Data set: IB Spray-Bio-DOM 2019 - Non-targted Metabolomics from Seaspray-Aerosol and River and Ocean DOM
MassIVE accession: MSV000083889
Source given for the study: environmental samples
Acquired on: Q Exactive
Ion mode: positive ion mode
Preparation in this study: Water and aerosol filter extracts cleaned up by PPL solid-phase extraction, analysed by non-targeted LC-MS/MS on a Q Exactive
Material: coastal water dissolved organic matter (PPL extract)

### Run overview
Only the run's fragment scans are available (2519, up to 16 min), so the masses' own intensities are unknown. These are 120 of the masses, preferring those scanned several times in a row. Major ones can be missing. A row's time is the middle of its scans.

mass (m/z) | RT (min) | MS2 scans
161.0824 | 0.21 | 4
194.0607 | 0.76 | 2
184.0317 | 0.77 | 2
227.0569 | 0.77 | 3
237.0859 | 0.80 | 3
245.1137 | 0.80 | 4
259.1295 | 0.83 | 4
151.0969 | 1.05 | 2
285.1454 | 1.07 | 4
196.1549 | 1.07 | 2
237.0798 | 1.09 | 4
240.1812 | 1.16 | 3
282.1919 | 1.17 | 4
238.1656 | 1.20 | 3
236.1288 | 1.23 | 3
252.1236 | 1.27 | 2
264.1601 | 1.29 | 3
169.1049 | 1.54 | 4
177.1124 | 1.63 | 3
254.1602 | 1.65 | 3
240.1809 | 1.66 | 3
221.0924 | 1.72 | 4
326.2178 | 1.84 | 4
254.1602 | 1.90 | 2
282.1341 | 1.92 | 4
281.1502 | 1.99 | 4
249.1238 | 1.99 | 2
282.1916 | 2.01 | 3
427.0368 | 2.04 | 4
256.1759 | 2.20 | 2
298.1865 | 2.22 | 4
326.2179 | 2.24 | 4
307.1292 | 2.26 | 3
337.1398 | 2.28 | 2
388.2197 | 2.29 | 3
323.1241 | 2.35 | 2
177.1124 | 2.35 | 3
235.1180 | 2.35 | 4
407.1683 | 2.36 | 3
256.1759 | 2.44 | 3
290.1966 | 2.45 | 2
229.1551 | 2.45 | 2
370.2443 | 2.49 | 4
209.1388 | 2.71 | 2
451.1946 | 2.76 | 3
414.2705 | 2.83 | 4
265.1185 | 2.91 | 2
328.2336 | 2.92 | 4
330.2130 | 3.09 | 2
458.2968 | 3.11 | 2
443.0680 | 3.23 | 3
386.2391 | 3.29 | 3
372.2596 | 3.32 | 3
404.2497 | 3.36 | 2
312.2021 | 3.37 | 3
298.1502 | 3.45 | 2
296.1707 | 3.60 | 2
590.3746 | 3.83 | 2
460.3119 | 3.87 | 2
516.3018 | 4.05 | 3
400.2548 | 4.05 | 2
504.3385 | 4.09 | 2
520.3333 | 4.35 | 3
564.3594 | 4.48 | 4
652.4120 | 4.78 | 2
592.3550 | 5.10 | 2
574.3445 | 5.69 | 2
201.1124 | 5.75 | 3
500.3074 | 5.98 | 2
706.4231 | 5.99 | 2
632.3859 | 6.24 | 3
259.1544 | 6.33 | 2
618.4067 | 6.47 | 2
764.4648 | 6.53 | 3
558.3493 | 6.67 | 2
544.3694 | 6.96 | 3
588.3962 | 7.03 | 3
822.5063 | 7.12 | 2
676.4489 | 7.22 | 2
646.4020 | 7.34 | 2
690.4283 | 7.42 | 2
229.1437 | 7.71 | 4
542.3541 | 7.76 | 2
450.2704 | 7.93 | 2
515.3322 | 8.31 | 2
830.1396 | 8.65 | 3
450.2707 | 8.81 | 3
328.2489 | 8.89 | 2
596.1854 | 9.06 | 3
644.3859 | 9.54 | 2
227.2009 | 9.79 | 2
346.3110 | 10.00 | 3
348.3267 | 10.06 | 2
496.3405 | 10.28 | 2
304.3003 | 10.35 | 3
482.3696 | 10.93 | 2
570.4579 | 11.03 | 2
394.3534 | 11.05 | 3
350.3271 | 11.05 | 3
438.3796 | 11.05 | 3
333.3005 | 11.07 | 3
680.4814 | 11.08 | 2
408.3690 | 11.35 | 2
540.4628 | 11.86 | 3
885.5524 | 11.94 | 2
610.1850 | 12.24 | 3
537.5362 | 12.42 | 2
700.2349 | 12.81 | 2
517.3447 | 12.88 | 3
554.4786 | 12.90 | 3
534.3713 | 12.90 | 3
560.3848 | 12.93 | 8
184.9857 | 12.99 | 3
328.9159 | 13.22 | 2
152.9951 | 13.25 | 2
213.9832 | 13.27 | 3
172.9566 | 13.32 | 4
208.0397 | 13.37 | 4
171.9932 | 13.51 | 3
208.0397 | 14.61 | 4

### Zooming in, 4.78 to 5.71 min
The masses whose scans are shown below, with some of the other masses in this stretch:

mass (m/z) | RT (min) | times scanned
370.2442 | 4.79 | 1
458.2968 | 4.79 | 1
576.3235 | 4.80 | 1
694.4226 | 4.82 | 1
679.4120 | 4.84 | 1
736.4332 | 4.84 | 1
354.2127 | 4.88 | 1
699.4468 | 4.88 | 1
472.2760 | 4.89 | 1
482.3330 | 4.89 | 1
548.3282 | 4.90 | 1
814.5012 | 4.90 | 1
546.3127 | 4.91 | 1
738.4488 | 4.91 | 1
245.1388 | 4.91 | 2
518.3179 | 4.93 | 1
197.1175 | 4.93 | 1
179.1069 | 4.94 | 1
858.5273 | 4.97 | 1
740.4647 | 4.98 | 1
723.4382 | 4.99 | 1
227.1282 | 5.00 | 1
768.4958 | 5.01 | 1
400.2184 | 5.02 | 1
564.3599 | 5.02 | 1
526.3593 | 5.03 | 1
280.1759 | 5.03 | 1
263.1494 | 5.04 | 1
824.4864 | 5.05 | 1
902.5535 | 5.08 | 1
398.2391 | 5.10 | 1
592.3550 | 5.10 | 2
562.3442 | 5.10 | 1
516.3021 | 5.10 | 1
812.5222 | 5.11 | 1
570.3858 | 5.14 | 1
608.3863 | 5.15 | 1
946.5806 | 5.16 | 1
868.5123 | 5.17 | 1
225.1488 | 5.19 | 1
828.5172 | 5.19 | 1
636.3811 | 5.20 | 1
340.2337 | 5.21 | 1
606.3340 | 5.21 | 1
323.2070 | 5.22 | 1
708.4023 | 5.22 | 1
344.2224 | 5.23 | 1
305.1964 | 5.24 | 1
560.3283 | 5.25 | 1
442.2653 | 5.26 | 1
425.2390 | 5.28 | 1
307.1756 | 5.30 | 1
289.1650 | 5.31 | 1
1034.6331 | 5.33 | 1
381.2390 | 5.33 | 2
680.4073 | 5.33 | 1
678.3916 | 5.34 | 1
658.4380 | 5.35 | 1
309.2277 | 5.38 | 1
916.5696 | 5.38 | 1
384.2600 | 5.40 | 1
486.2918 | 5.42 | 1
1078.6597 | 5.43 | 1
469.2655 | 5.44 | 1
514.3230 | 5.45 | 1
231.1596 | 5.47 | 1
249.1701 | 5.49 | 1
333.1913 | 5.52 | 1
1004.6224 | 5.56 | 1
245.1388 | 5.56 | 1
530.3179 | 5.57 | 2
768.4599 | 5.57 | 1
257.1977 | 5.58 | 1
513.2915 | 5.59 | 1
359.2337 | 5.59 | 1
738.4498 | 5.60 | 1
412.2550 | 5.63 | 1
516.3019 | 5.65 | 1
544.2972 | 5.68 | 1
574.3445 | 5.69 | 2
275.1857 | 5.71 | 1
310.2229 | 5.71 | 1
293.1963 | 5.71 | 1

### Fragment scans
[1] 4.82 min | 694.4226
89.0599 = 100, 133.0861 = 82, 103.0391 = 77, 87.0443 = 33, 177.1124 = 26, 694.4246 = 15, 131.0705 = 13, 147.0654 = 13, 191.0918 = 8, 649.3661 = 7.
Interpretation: Ion C30H64NO16+, likely [M+NH4]+ of C30H60O16; structure open. Confidence 0.79.
Annotated peaks:
  694.4246: C30H64NO16+ (precursor)
  649.3661: C28H57O16+ (loss of C2H7N)
  191.0918: C8H15O5+
  147.0654: C6H11O4+
  131.0705: C6H11O3+
  103.0391: C4H7O3+
  89.0599: C4H9O2+
  87.0443: C4H7O2+

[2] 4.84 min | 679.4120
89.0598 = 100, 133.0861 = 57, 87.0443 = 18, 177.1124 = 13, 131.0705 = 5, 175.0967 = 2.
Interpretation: [M+H]+ of C30H62O16, probably HO-PEG15-OH, OCCOCCOCCOCCOCCOCCOCCOCCOCCOCCOCCOCCOCCOCCOCCO. Confidence 0.86.
Annotated peaks:
  131.0705: C6H11O3+
  89.0598: C4H9O2+ from *CCOCCO
  87.0443: C4H7O2+
Chance of each structure for C30H62O16 [M+H]+:
  HO-PEG15-OH, OCCOCCOCCOCCOCCOCCOCCOCCOCCOCCOCCOCCOCCOCCOCCO: 0.86
  not listed: 0.14

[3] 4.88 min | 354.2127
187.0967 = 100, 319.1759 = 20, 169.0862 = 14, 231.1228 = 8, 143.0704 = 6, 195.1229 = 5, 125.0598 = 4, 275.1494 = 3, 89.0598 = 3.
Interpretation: Ion C15H32NO8+, likely [M+NH4]+ of C15H28O8; structure open. Confidence 0.98.
Annotated peaks:
  319.1759: C15H27O7+ (loss of H2O + NH3)
  195.1229: C8H19O5+ (loss of C7H13NO3)
  187.0967: C9H15O4+
  169.0862: C9H13O3+
  143.0704: C7H11O3+
  125.0598: C7H9O2+
Chance of each structure for C15H28O8 [M+NH4]+:
  O=C(O)CCCCCC(=O)OCCOCCOCCOCCO (in silico): 0.21
  not listed: 0.79

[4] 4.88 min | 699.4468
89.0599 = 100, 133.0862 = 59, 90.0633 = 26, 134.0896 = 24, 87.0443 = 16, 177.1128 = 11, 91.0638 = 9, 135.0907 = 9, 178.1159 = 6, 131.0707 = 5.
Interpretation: Ion formula probably C29H67N2O16+. Another ion of the same compound would help confirm this. Confidence 0.54.
Annotated peaks:
  131.0707: C6H11O3+
  89.0599: C4H9O2+
  87.0443: C4H7O2+

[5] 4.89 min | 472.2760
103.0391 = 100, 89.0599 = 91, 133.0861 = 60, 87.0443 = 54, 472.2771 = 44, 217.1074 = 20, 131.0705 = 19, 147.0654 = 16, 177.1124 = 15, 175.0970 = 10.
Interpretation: Ion C20H42NO11+, likely [M+NH4]+ of C20H38O11; structure open. Confidence 0.96.
Annotated peaks:
  472.2771: C20H42NO11+ (precursor)
  217.1074: C10H17O5+
  175.0970: C8H15O4+
  147.0654: C6H11O4+
  131.0705: C6H11O3+
  103.0391: C4H7O3+
  89.0599: C4H9O2+
  87.0443: C4H7O2+

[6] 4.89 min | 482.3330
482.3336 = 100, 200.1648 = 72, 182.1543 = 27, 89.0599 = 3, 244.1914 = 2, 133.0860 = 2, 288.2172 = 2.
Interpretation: Composition C23H48NO9+; not identified further. Confidence 0.91.
Annotated peaks:
  482.3336: C23H48NO9+ (precursor)
  200.1648: C11H22NO2+
  182.1543: C11H20NO+
  89.0599: C4H9O2+

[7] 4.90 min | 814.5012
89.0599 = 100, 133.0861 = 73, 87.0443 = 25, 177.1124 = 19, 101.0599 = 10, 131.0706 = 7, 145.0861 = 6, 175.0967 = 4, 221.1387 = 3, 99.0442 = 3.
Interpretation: Ion C35H76NO19+, likely [M+NH4]+ of C35H72O19; structure open. Confidence 0.90.
Annotated peaks:
  175.0967: C8H15O4+
  145.0861: C7H13O3+
  131.0706: C6H11O3+
  101.0599: C5H9O2+
  89.0599: C4H9O2+
  87.0443: C4H7O2+
Chance of each structure for C35H72O19 [M+NH4]+:
  OCCOCCOCCOCCOCCOCCOCCOCCOCCOCCOCCOCCOCCOCCOCCOCCOCC(O)CO (in silico): 0.08
  OCCOCCOCCOCCOCC(COCCOCCOCCO)(COCCOCCOCCOCCO)COCCOCCOCCOCCO: 0.05
  not listed: 0.87

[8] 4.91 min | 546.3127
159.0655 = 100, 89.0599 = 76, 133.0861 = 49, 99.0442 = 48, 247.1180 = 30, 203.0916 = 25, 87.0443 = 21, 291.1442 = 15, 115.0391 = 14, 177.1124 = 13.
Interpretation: Ion C23H48NO13+, likely [M+NH4]+ of C23H44O13; structure open. Confidence 0.97.
Annotated peaks:
  291.1442: C13H23O7+
  247.1180: C11H19O6+
  203.0916: C9H15O5+
  159.0655: C7H11O4+
  115.0391: C5H7O3+
  99.0442: C5H7O2+
  89.0599: C4H9O2+
  87.0443: C4H7O2+
Chance of each structure for C23H44O13 [M+NH4]+:
  O=C(O)CCCC(=O)OCCOCCOCCOCCOCCOCCOCCOCCOCCO (in silico): 0.12
  not listed: 0.88

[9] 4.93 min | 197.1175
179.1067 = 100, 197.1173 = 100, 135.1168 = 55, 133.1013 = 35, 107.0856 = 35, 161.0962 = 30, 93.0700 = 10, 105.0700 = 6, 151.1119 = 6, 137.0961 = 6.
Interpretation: [M+H]+ of Loliolide (C11H16O3); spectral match. CC1(C)CC(O)CC2(C)OC(=O)C=C12.
Annotated peaks:
  197.1173: C11H17O3+ (precursor)
  179.1067: C11H15O2+ (loss of H2O)
  161.0962: C11H13O+ (loss of 2 H2O)
  151.1119: C10H15O+ (loss of CH2O2)
  137.0961: C9H13O+ (loss of C2H4O2)
  135.1168: C10H15+ (loss of CH2O3)
  107.0856: C8H11+ (loss of C3H6O3)
  105.0700: C8H9+ (loss of C3H8O3)
  93.0700: C7H9+ (loss of C4H8O3)

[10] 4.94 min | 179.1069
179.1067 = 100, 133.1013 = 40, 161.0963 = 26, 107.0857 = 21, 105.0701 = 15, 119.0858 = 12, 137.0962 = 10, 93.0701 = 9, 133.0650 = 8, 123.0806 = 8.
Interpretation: Appears at about the same time as scan 9, and together they fit one molecule, C11H16O3, as [M+H]+ there and [M+H-H2O]+ here. So this ion is probably C11H15O2+.
Annotated peaks:
  179.1067: C11H15O2+ (precursor)
  161.0963: C11H13O+ (loss of H2O)
  137.0962: C9H13O+ (loss of C2H2O)
  133.0650: C9H9O+ (loss of C2H6O)
  123.0806: C8H11O+ (loss of C3H4O)
  119.0858: C9H11+ (loss of C2H4O2)
  107.0857: C8H11+ (loss of C3H4O2)
  105.0701: C8H9+ (loss of C3H6O2)
  93.0701: C7H9+ (loss of C4H6O2)

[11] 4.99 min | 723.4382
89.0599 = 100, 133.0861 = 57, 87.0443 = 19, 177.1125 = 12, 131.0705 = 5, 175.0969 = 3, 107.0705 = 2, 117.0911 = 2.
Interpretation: [M+H]+ of C32H66O17: HO-PEG16-OH, OCCOCCOCCOCCOCCOCCOCCOCCOCCOCCOCCOCCOCCOCCOCCOCCO. Confidence 0.95. Likely class: Organooxygen compounds.
Annotated peaks:
  131.0705: C6H11O3+
  89.0599: C4H9O2+ from *CCOCCO
  87.0443: C4H7O2+
Chance of each structure for C32H66O17 [M+H]+:
  HO-PEG16-OH, OCCOCCOCCOCCOCCOCCOCCOCCOCCOCCOCCOCCOCCOCCOCCOCCO: 0.95
  not listed: 0.05

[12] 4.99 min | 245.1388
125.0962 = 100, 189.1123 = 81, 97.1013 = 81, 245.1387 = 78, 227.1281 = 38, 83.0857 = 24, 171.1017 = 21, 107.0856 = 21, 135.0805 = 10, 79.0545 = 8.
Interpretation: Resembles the [M+H]+ spectrum of Diethyl 2-methyl-3-oxosuccinate (CCOC(=O)C(=O)C(C)C(=O)OCC, m/z 203.0914); the precursor differs by +C3H6. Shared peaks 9, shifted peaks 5. Ion C12H21O5+, neutral C12H20O5. The scaffold is a hypothesis.
Annotated peaks:
  245.1387: C12H21O5+ (precursor)
  189.1123: C9H17O4+ (loss of C3H4O)
  171.1017: C9H15O3+ (loss of C3H6O2)
  135.0805: C9H11O+
  125.0962: C8H13O+ (loss of C4H8O4)
  107.0856: C8H11+ (loss of C4H10O5)
  97.1013: C7H13+ (loss of C5H8O5)
  83.0857: C6H11+ (loss of C6H10O5)
  79.0545: C6H7+ (loss of C6H14O5)

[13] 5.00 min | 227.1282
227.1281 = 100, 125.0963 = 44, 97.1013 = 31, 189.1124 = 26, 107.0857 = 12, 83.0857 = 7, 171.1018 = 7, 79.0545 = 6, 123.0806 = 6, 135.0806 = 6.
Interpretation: Comes out with scan 12, and together they fit one molecule, C12H20O5, as [M+H]+ there and [M+H-H2O]+ here. So this ion is probably C12H19O4+.
Annotated peaks:
  227.1281: C12H19O4+ (precursor)
  189.1124: C9H17O4+ (loss of C3H2)
  171.1018: C9H15O3+ (loss of C3H4O)
  135.0806: C9H11O+ (loss of C3H8O3)
  125.0963: C8H13O+ (loss of C4H6O3)
  123.0806: C8H11O+ (loss of C4H8O3)
  107.0857: C8H11+ (loss of C4H8O4)
  97.1013: C7H13+ (loss of C5H6O4)
  83.0857: C6H11+ (loss of C6H8O4)
  79.0545: C6H7+ (loss of C6H12O4)

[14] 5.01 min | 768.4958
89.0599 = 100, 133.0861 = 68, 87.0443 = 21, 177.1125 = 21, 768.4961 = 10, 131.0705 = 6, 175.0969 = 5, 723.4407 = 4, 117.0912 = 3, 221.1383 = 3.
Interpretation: Ion C34H74NO17+, likely [M+NH4]+ of C34H70O17; structure open. Confidence 0.90.
Annotated peaks:
  768.4961: C34H74NO17+ (precursor)
  175.0969: C8H15O4+
  131.0705: C6H11O3+
  89.0599: C4H9O2+
  87.0443: C4H7O2+
Chance of each structure for C34H70O17 [M+NH4]+:
  CCC(CO)(COCCOCCOCCOCCOCCOCCOCCO)COCCOCCOCCOCCOCCOCCOCCO (in silico): 0.07
  CCC(COCCOCCOCCOCCO)(COCCOCCOCCOCCOCCO)COCCOCCOCCOCCOCCO (in silico): 0.04
  not listed: 0.89

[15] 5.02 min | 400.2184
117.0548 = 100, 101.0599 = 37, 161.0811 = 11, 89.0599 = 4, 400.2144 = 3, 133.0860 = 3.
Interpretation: Ion C16H34NO10+, likely [M+NH4]+ of C16H30O10; structure open. Confidence 0.88.
Annotated peaks:
  400.2144: C16H34NO10+ (precursor)
  161.0811: C7H13O4+
  117.0548: C5H9O3+
  101.0599: C5H9O2+
  89.0599: C4H9O2+
Chance of each structure for C16H30O10 [M+NH4]+:
  COC(=O)COCCOCCOCCOCCOCCOCC(=O)OC: 0.06
  O=C(O)CCOCCOCCOCCOCCOCCOCCC(=O)O: 0.06
  not listed: 0.88

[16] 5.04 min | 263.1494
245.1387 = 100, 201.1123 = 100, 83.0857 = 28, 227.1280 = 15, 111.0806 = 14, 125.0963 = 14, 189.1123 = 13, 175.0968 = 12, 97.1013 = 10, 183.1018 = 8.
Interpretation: Tentatively bis(2-hydroxyethyl) octanedioate, O=C(CCCCCCC(=O)OCCO)OCCO or a related isomer (C12H22O6, [M+H]+). Confidence 0.51.
Annotated peaks:
  245.1387: C12H21O5+ (loss of H2O)
  227.1280: C12H19O4+ (loss of 2 H2O)
  201.1123: C10H17O4+ (loss of C2H6O2)
  189.1123: C9H17O4+ (loss of C3H6O2)
  183.1018: C10H15O3+
  175.0968: C8H15O4+ (loss of C4H8O2)
  125.0963: C8H13O+ (loss of C4H10O5)
  111.0806: C7H11O+ (loss of C5H12O5)
  97.1013: C7H13+ (loss of C5H10O6)
  83.0857: C6H11+ (loss of C6H12O6)
Chance of each structure for C12H22O6 [M+H]+:
  bis(2-hydroxyethyl) octanedioate, O=C(CCCCCCC(=O)OCCO)OCCO: 0.27
  not listed: 0.73

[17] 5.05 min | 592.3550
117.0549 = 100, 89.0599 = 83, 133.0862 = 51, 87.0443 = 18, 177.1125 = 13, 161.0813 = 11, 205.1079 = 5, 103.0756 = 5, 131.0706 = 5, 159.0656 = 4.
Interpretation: [M+NH4]+ of C25H50O14, probably COC(=O)COCCOCCOCCOCCOCCOCCOCCOCCOCCOCCOCCO. Confidence 0.73. Likely class: Carboxylic acids and derivatives.
Annotated peaks:
  205.1079: C9H17O5+
  161.0813: C7H13O4+
  159.0656: C7H11O4+
  131.0706: C6H11O3+
  117.0549: C5H9O3+
  103.0756: C5H11O2+
  89.0599: C4H9O2+ from *CCOCCO
  87.0443: C4H7O2+
Chance of each structure for C25H50O14 [M+NH4]+:
  COC(=O)COCCOCCOCCOCCOCCOCCOCCOCCOCCOCCOCCO: 0.73
  not listed: 0.27

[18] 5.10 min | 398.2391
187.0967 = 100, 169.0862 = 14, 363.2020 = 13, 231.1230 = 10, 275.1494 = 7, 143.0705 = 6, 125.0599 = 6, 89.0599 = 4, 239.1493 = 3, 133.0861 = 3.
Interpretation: Ion C17H36NO9+, likely [M+NH4]+ of C17H32O9; structure open. Confidence 0.97.
Annotated peaks:
  363.2020: C17H31O8+ (loss of H2O + NH3)
  187.0967: C9H15O4+
  169.0862: C9H13O3+
  143.0705: C7H11O3+
  125.0599: C7H9O2+
  89.0599: C4H9O2+
Chance of each structure for C17H32O9 [M+NH4]+:
  O=C(O)CCCCCC(=O)OCCOCCOCCOCCOCCO (in silico): 0.16
  not listed: 0.84

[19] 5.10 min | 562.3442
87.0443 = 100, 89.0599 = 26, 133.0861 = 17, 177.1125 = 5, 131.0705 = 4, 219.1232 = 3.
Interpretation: Ion C24H52NO13+, likely [M+NH4]+ of C24H48O13; structure open. Confidence 1.00. Likely class: Organooxygen compounds.
Annotated peaks:
  131.0705: C6H11O3+
  89.0599: C4H9O2+
  87.0443: C4H7O2+
Chance of each structure for C24H48O13 [M+NH4]+:
  CC(=O)OCCOCCOCCOCCOCCOCCOCCOCCOCCOCCOCCO (in silico): 0.22
  not listed: 0.78

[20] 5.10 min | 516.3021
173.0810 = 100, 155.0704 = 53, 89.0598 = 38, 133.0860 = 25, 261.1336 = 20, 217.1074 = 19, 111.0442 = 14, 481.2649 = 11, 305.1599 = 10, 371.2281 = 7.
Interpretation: Ion C22H46NO12+, likely [M+NH4]+ of C22H42O12; structure open. Confidence 0.97.
Annotated peaks:
  481.2649: C22H41O11+ (loss of H2O + NH3)
  371.2281: C16H35O9+ (loss of C6H11NO3)
  261.1336: C12H21O6+
  217.1074: C10H17O5+
  173.0810: C8H13O4+
  155.0704: C8H11O3+
  111.0442: C6H7O2+
  89.0598: C4H9O2+

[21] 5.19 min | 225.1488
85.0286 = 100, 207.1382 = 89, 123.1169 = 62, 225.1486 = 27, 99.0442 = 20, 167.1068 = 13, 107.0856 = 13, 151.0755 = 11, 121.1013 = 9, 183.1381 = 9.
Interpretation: Ion C13H21O3+, likely [M+H]+ of C13H20O3; structure open. Confidence 0.96.
Annotated peaks:
  225.1486: C13H21O3+ (precursor)
  207.1382: C13H19O2+ (loss of H2O)
  183.1381: C11H19O2+ (loss of C2H2O)
  167.1068: C10H15O2+ (loss of C3H6O)
  151.0755: C9H11O2+ (loss of C4H10O)
  123.1169: C9H15+ (loss of C4H6O3)
  121.1013: C9H13+ (loss of C4H8O3)
  107.0856: C8H11+ (loss of C5H10O3)
  99.0442: C5H7O2+ (loss of C8H14O)
  85.0286: C4H5O2+ (loss of C9H16O)

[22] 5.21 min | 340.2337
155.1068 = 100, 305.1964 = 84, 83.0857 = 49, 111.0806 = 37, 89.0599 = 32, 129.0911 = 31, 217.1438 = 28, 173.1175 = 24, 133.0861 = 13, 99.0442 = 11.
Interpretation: Ion C15H34NO7+, likely [M+NH4]+ of C15H30O7; structure open. Confidence 0.99.
Annotated peaks:
  305.1964: C15H29O6+ (loss of H2O + NH3)
  173.1175: C9H17O3+
  155.1068: C9H15O2+
  129.0911: C7H13O2+
  111.0806: C7H11O+
  99.0442: C5H7O2+
  89.0599: C4H9O2+
  83.0857: C6H11+

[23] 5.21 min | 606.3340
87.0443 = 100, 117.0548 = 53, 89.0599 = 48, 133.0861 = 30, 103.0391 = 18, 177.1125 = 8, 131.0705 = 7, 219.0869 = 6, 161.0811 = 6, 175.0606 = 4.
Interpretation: Ion C25H52NO15+, likely [M+NH4]+ of C25H48O15; structure open. Confidence 0.94.
Annotated peaks:
  219.0869: C9H15O6+
  161.0811: C7H13O4+
  131.0705: C6H11O3+
  117.0548: C5H9O3+
  103.0391: C4H7O3+
  89.0599: C4H9O2+
  87.0443: C4H7O2+

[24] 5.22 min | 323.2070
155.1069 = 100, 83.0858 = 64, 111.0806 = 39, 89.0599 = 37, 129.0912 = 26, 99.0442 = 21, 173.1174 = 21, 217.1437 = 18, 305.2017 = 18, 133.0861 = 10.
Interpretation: Comes out with scan 22, and the two masses fit one molecule, C15H30O7, as [M+NH4]+ there and [M+H]+ here. The ion is then C15H31O7+.
Annotated peaks:
  217.1437: C11H21O4+ (loss of C4H10O3)
  173.1174: C9H17O3+ (loss of C6H14O4)
  155.1069: C9H15O2+
  129.0912: C7H13O2+ (loss of C8H18O5)
  111.0806: C7H11O+
  99.0442: C5H7O2+
  89.0599: C4H9O2+
  83.0858: C6H11+

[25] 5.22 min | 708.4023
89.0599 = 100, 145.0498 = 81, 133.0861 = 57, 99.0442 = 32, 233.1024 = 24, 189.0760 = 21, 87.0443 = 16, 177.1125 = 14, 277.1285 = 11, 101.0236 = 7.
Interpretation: Ion C30H62NO17+, likely [M+NH4]+ of C30H58O17; structure open. Confidence 0.98.
Annotated peaks:
  277.1285: C12H21O7+
  233.1024: C10H17O6+
  189.0760: C8H13O5+
  145.0498: C6H9O4+
  101.0236: C4H5O3+
  99.0442: C5H7O2+
  89.0599: C4H9O2+
  87.0443: C4H7O2+
Chance of each structure for C30H58O17 [M+NH4]+:
  O=C(O)CCC(=O)OCCOCCOCCOCCOCCOCCOCCOCCOCCOCCOCCOCCOCCO (in silico): 0.11
  not listed: 0.89

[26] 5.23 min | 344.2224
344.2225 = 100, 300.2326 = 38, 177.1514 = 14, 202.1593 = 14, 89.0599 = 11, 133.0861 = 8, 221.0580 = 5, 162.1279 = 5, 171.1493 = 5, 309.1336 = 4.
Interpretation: Composition C21H30NO3+; not identified further. Confidence 1.00.
Annotated peaks:
  344.2225: C21H30NO3+ (precursor)
  300.2326: C20H30NO+ (loss of CO2)
  202.1593: C14H20N+ (loss of C7H10O3)
  177.1514: C12H19N+•
  162.1279: C11H16N+ (loss of C10H14O3)

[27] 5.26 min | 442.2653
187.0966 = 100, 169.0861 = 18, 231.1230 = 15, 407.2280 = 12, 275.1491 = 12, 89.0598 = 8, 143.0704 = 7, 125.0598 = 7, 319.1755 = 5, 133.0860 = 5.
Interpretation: Ion C19H40NO10+, likely [M+NH4]+ of C19H36O10; structure open. Confidence 0.97.
Annotated peaks:
  407.2280: C19H35O9+ (loss of H2O + NH3)
  231.1230: C11H19O5+
  187.0966: C9H15O4+
  169.0861: C9H13O3+
  143.0704: C7H11O3+
  125.0598: C7H9O2+
  89.0598: C4H9O2+
Chance of each structure for C19H36O10 [M+NH4]+:
  O=C(O)CCCCCC(=O)OCCOCCOCCOCCOCCOCCO (in silico): 0.16
  not listed: 0.84

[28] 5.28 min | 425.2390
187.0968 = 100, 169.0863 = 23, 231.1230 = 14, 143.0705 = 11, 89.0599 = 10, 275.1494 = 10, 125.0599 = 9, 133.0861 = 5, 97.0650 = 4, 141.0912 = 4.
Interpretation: Elutes with scan 27, and together they fit one molecule, C19H36O10, as [M+NH4]+ there and [M+H]+ here. So this ion is probably C19H37O10+.
Annotated peaks:
  275.1494: C13H23O6+ (loss of C6H14O4)
  231.1230: C11H19O5+ (loss of C8H18O5)
  187.0968: C9H15O4+
  169.0863: C9H13O3+
  143.0705: C7H11O3+
  141.0912: C8H13O2+
  125.0599: C7H9O2+
  97.0650: C6H9O+
  89.0599: C4H9O2+

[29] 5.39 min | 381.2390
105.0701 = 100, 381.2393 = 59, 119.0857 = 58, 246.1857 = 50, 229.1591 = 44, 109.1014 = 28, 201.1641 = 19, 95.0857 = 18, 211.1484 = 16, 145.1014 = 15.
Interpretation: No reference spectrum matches. Candidate ion formulas, none certain: C20H33N2O5+ 0.73. If C20H33N2O5+: assigned ions: 246.1857 C16H24NO+, 229.1591 C16H21O+, 201.1641 C15H21+, 145.1014 C11H13+, 119.0857 C9H11+, 109.1014 C8H13+, 105.0701 C8H9+, 95.0857 C7H11+.

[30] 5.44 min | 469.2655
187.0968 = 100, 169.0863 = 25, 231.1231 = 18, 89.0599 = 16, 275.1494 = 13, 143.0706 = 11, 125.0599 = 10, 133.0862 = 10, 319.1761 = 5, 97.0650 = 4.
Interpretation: Ion C21H41O11+, likely [M+H]+ of C21H40O11; structure open. Confidence 0.91.
Annotated peaks:
  319.1761: C15H27O7+ (loss of C6H14O4)
  275.1494: C13H23O6+ (loss of C8H18O5)
  231.1231: C11H19O5+
  187.0968: C9H15O4+
  169.0863: C9H13O3+
  143.0706: C7H11O3+
  125.0599: C7H9O2+
  97.0650: C6H9O+
  89.0599: C4H9O2+

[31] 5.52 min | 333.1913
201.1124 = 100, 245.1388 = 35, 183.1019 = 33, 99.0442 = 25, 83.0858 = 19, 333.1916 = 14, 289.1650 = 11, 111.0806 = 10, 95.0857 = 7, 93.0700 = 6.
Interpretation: Ion C16H29O7+, likely [M+H]+ of C16H28O7; structure open. Confidence 0.80.
Annotated peaks:
  333.1916: C16H29O7+ (precursor)
  289.1650: C14H25O6+ (loss of C2H4O)
  245.1388: C12H21O5+ (loss of C4H8O2)
  201.1124: C10H17O4+ (loss of C6H12O3)
  183.1019: C10H15O3+ (loss of C6H14O4)
  111.0806: C7H11O+
  99.0442: C5H7O2+
  95.0857: C7H11+
  93.0700: C7H9+
  83.0858: C6H11+
Chance of each structure for C16H28O7 [M+H]+:
  O=C1CCCCCCC(=O)OCCOCCOCCOCCO1 (in silico): 0.19
  not listed: 0.81

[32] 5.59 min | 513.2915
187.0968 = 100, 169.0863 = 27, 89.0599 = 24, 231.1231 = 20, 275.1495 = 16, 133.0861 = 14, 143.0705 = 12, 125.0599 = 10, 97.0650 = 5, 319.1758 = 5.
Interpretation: Ion C23H45O12+, likely [M+H]+ of C23H44O12; structure open. Confidence 0.97.
Annotated peaks:
  319.1758: C15H27O7+ (loss of C8H18O5)
  275.1495: C13H23O6+
  231.1231: C11H19O5+
  187.0968: C9H15O4+
  169.0863: C9H13O3+
  143.0705: C7H11O3+
  125.0599: C7H9O2+
  97.0650: C6H9O+
  89.0599: C4H9O2+
Chance of each structure for C23H44O12 [M+H]+:
  O=C(CCCCCC(=O)OCCOCCOCCOCCO)OCCOCCOCCOCCO (in silico): 0.14
  O=C(CCCCCC(=O)OCCOCCOCCOCCOCCO)OCCOCCOCCO (in silico): 0.04
  not listed: 0.82

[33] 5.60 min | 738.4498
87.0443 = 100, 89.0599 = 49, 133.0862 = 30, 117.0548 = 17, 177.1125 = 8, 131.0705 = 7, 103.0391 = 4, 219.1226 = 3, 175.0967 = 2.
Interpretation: Ion C32H68NO17+, likely [M+NH4]+ of C32H64O17; structure open. Confidence 0.95. Likely class: Organooxygen compounds.
Annotated peaks:
  131.0705: C6H11O3+
  117.0548: C5H9O3+
  89.0599: C4H9O2+
  87.0443: C4H7O2+
Chance of each structure for C32H64O17 [M+NH4]+:
  CC(=O)OCCOCCOCCOCCOCCOCCOCCOCCOCCOCCOCCOCCOCCOCCOCCO: 0.44
  not listed: 0.56

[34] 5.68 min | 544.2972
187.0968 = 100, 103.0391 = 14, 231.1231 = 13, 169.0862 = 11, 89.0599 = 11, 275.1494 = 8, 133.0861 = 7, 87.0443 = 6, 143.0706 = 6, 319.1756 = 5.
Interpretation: Ion C23H46NO13+, likely [M+NH4]+ of C23H42O13; structure open. Confidence 0.97.
Annotated peaks:
  319.1756: C15H27O7+
  275.1494: C13H23O6+
  231.1231: C11H19O5+
  187.0968: C9H15O4+
  169.0862: C9H13O3+
  143.0706: C7H11O3+
  103.0391: C4H7O3+
  89.0599: C4H9O2+
  87.0443: C4H7O2+

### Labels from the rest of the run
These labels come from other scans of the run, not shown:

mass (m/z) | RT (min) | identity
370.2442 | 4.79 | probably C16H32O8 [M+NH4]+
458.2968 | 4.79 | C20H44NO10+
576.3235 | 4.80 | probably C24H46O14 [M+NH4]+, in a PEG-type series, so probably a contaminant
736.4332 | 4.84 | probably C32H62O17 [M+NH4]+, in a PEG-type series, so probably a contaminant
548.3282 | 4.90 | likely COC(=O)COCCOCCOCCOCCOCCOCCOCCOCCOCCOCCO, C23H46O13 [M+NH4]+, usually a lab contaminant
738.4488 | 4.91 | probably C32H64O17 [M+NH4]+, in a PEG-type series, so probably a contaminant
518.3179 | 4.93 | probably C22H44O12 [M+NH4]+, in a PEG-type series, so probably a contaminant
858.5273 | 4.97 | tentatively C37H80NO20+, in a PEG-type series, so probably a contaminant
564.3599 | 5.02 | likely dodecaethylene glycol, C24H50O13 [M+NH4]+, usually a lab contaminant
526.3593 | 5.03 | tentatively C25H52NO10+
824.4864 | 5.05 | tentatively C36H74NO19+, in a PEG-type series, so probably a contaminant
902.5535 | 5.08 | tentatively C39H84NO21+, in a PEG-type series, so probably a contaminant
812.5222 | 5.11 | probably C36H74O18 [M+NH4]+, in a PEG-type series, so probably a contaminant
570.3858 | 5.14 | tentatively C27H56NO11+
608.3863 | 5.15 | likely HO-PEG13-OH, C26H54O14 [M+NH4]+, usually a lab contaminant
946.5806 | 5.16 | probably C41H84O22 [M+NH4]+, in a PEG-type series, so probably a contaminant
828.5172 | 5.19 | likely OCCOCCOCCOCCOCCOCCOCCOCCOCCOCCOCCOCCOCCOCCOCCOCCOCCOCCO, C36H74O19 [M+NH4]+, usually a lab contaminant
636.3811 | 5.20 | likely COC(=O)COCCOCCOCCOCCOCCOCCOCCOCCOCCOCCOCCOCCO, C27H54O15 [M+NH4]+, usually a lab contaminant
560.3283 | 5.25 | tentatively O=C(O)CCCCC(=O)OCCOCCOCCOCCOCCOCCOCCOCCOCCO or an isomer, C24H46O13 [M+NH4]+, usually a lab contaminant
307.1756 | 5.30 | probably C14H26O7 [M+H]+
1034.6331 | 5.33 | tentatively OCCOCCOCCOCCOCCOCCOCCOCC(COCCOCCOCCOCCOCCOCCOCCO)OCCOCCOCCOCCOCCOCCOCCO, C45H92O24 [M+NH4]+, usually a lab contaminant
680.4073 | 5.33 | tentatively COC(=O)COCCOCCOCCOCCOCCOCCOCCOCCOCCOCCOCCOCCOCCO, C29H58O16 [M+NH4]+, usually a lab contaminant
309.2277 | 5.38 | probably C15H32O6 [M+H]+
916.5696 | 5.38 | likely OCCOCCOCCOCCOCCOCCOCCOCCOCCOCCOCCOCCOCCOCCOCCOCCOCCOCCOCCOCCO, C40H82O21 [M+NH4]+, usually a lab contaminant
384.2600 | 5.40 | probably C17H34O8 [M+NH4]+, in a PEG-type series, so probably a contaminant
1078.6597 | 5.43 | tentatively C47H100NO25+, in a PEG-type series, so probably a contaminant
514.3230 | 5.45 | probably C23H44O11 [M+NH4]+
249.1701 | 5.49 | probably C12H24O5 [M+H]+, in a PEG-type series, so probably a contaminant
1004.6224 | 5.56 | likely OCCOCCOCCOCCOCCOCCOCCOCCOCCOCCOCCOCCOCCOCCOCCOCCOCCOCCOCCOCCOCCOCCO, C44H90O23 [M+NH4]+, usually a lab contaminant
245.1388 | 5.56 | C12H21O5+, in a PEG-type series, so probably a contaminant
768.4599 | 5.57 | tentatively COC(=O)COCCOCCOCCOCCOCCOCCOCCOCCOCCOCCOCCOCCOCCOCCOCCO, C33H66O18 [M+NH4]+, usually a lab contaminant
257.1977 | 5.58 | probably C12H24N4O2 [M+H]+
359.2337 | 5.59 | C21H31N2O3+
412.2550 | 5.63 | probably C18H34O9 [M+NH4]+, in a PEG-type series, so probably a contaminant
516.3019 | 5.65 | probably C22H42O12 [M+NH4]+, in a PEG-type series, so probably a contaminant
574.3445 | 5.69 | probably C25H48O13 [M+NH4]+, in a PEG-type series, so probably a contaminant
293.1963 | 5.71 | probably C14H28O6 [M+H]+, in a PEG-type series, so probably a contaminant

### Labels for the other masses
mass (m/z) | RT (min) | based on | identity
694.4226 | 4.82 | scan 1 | probably C30H60O16 [M+NH4]+, in a PEG-type series, so probably a contaminant
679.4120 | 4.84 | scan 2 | likely HO-PEG15-OH, C30H62O16 [M+H]+, usually a lab contaminant
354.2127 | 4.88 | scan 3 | probably C15H28O8 [M+NH4]+, in a PEG-type series, so probably a contaminant
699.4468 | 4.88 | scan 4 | tentatively C29H67N2O16+
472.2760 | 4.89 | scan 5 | probably C20H38O11 [M+NH4]+, in a PEG-type series, so probably a contaminant
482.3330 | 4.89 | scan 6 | C23H48NO9+
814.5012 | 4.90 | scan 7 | probably C35H72O19 [M+NH4]+, in a PEG-type series, so probably a contaminant
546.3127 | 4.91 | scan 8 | probably C23H44O13 [M+NH4]+
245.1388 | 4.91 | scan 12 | probably C12H20O5 [M+H]+, in a PEG-type series, so probably a contaminant
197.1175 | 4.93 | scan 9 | putatively Loliolide, C11H16O3 [M+H]+
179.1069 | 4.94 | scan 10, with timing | probably [M+H-H2O]+ of the molecule that gives 197.1175 (putatively Loliolide)
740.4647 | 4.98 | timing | probably [M+NH4]+ of the molecule that gives 723.4382 (HO-PEG16-OH), usually a lab contaminant
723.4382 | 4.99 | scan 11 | HO-PEG16-OH, C32H66O17 [M+H]+, usually a lab contaminant
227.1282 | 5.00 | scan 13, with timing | probably [M+H-2H2O]+ of the molecule that gives 263.1494 (tentatively bis(2-hydroxyethyl) octanedioate or an isomer), usually a lab contaminant
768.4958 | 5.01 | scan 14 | probably C34H70O17 [M+NH4]+, in a PEG-type series, so probably a contaminant
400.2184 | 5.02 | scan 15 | probably C16H30O10 [M+NH4]+
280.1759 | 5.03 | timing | probably [M+NH4]+ of the molecule that gives 263.1494 (tentatively bis(2-hydroxyethyl) octanedioate or an isomer), usually a lab contaminant
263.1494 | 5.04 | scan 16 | tentatively bis(2-hydroxyethyl) octanedioate or an isomer, C12H22O6 [M+H]+, usually a lab contaminant
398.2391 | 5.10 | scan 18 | probably C17H32O9 [M+NH4]+, in a PEG-type series, so probably a contaminant
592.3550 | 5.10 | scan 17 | likely COC(=O)COCCOCCOCCOCCOCCOCCOCCOCCOCCOCCOCCO, C25H50O14 [M+NH4]+, usually a lab contaminant
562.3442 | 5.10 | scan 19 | probably C24H48O13 [M+NH4]+, in a PEG-type series, so probably a contaminant
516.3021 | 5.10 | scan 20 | probably C22H42O12 [M+NH4]+, in a PEG-type series, so probably a contaminant
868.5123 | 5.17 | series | probably a PEG-type polymer or detergent, one of a series with steps of C2H4O
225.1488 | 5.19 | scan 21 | probably C13H20O3 [M+H]+
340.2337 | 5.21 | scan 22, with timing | probably [M+NH4]+ of the molecule that gives 323.2070 (C15H30O7)
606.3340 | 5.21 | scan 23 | probably C25H48O15 [M+NH4]+
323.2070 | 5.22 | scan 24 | probably C15H30O7 [M+H]+
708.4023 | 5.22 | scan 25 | probably C30H58O17 [M+NH4]+
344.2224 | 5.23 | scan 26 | C21H30NO3+
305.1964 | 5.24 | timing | probably [M+H-H2O]+ of the molecule that gives 323.2070 (C15H30O7)
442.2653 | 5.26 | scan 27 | probably C19H36O10 [M+NH4]+, in a PEG-type series, so probably a contaminant
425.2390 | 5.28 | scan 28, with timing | probably [M+H]+ of the molecule that gives 442.2653 (C19H36O10), in a PEG-type series, so probably a contaminant
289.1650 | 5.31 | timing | probably [M+H-H2O]+ of the molecule that gives 307.1756 (C14H26O7)
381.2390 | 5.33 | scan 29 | unknown
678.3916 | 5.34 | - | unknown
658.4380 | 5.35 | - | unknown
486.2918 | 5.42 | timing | probably [M+NH4]+ of the molecule that gives 469.2655 (C21H40O11)
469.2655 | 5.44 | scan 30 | probably C21H40O11 [M+H]+
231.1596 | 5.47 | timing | probably [M+H-H2O]+ of the molecule that gives 249.1701 (C12H24O5), in a PEG-type series, so probably a contaminant
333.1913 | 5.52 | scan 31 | probably C16H28O7 [M+H]+, in a PEG-type series, so probably a contaminant
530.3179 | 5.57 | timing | probably [M+NH4]+ of the molecule that gives 513.2915 (C23H44O12)
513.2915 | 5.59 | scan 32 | probably C23H44O12 [M+H]+
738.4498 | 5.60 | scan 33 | probably C32H64O17 [M+NH4]+
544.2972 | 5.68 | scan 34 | probably C23H42O13 [M+NH4]+
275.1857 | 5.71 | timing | probably [M+H-H2O]+ of the molecule that gives 293.1963 (C14H28O6), in a PEG-type series, so probably a contaminant
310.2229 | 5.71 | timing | probably [M+NH4]+ of the molecule that gives 293.1963 (C14H28O6), in a PEG-type series, so probably a contaminant

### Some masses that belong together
- At 4.93 min, 2 masses probably come from one molecule, putatively Loliolide (C11H16O3): 197.1175 [M+H]+ and 179.1069 [M+H-H2O]+.
- At 4.99 min, 2 masses probably come from one molecule, HO-PEG16-OH (C32H66O17), usually a lab contaminant: 723.4382 [M+H]+ and 740.4647 [M+NH4]+.
- At 5.04 min, 3 masses probably come from one molecule, tentatively bis(2-hydroxyethyl) octanedioate or an isomer (C12H22O6), usually a lab contaminant: 263.1494 [M+H]+, 280.1759 [M+NH4]+ and 227.1282 [M+H-2H2O]+.
- At 5.22 min, 3 masses probably come from one molecule, C15H30O7: 323.2070 [M+H]+, 340.2337 [M+NH4]+ and 305.1964 [M+H-H2O]+.
- At 5.26 min, 2 masses probably come from one molecule, C19H36O10, in a PEG-type series, so probably a contaminant: 442.2653 [M+NH4]+ and 425.2390 [M+H]+.
- At 5.30 min, 2 masses probably come from one molecule, C14H26O7: 307.1756 [M+H]+ and 289.1650 [M+H-H2O]+.
- At 5.44 min, 2 masses probably come from one molecule, C21H40O11: 469.2655 [M+H]+ and 486.2918 [M+NH4]+.
- At 5.49 min, 2 masses probably come from one molecule, C12H24O5, in a PEG-type series, so probably a contaminant: 249.1701 [M+H]+ and 231.1596 [M+H-H2O]+.
- At 5.59 min, 2 masses probably come from one molecule, C23H44O12: 513.2915 [M+H]+ and 530.3179 [M+NH4]+.
- At 5.71 min, 3 masses probably come from one molecule, C14H28O6, in a PEG-type series, so probably a contaminant: 293.1963 [M+H]+, 310.2229 [M+NH4]+ and 275.1857 [M+H-H2O]+.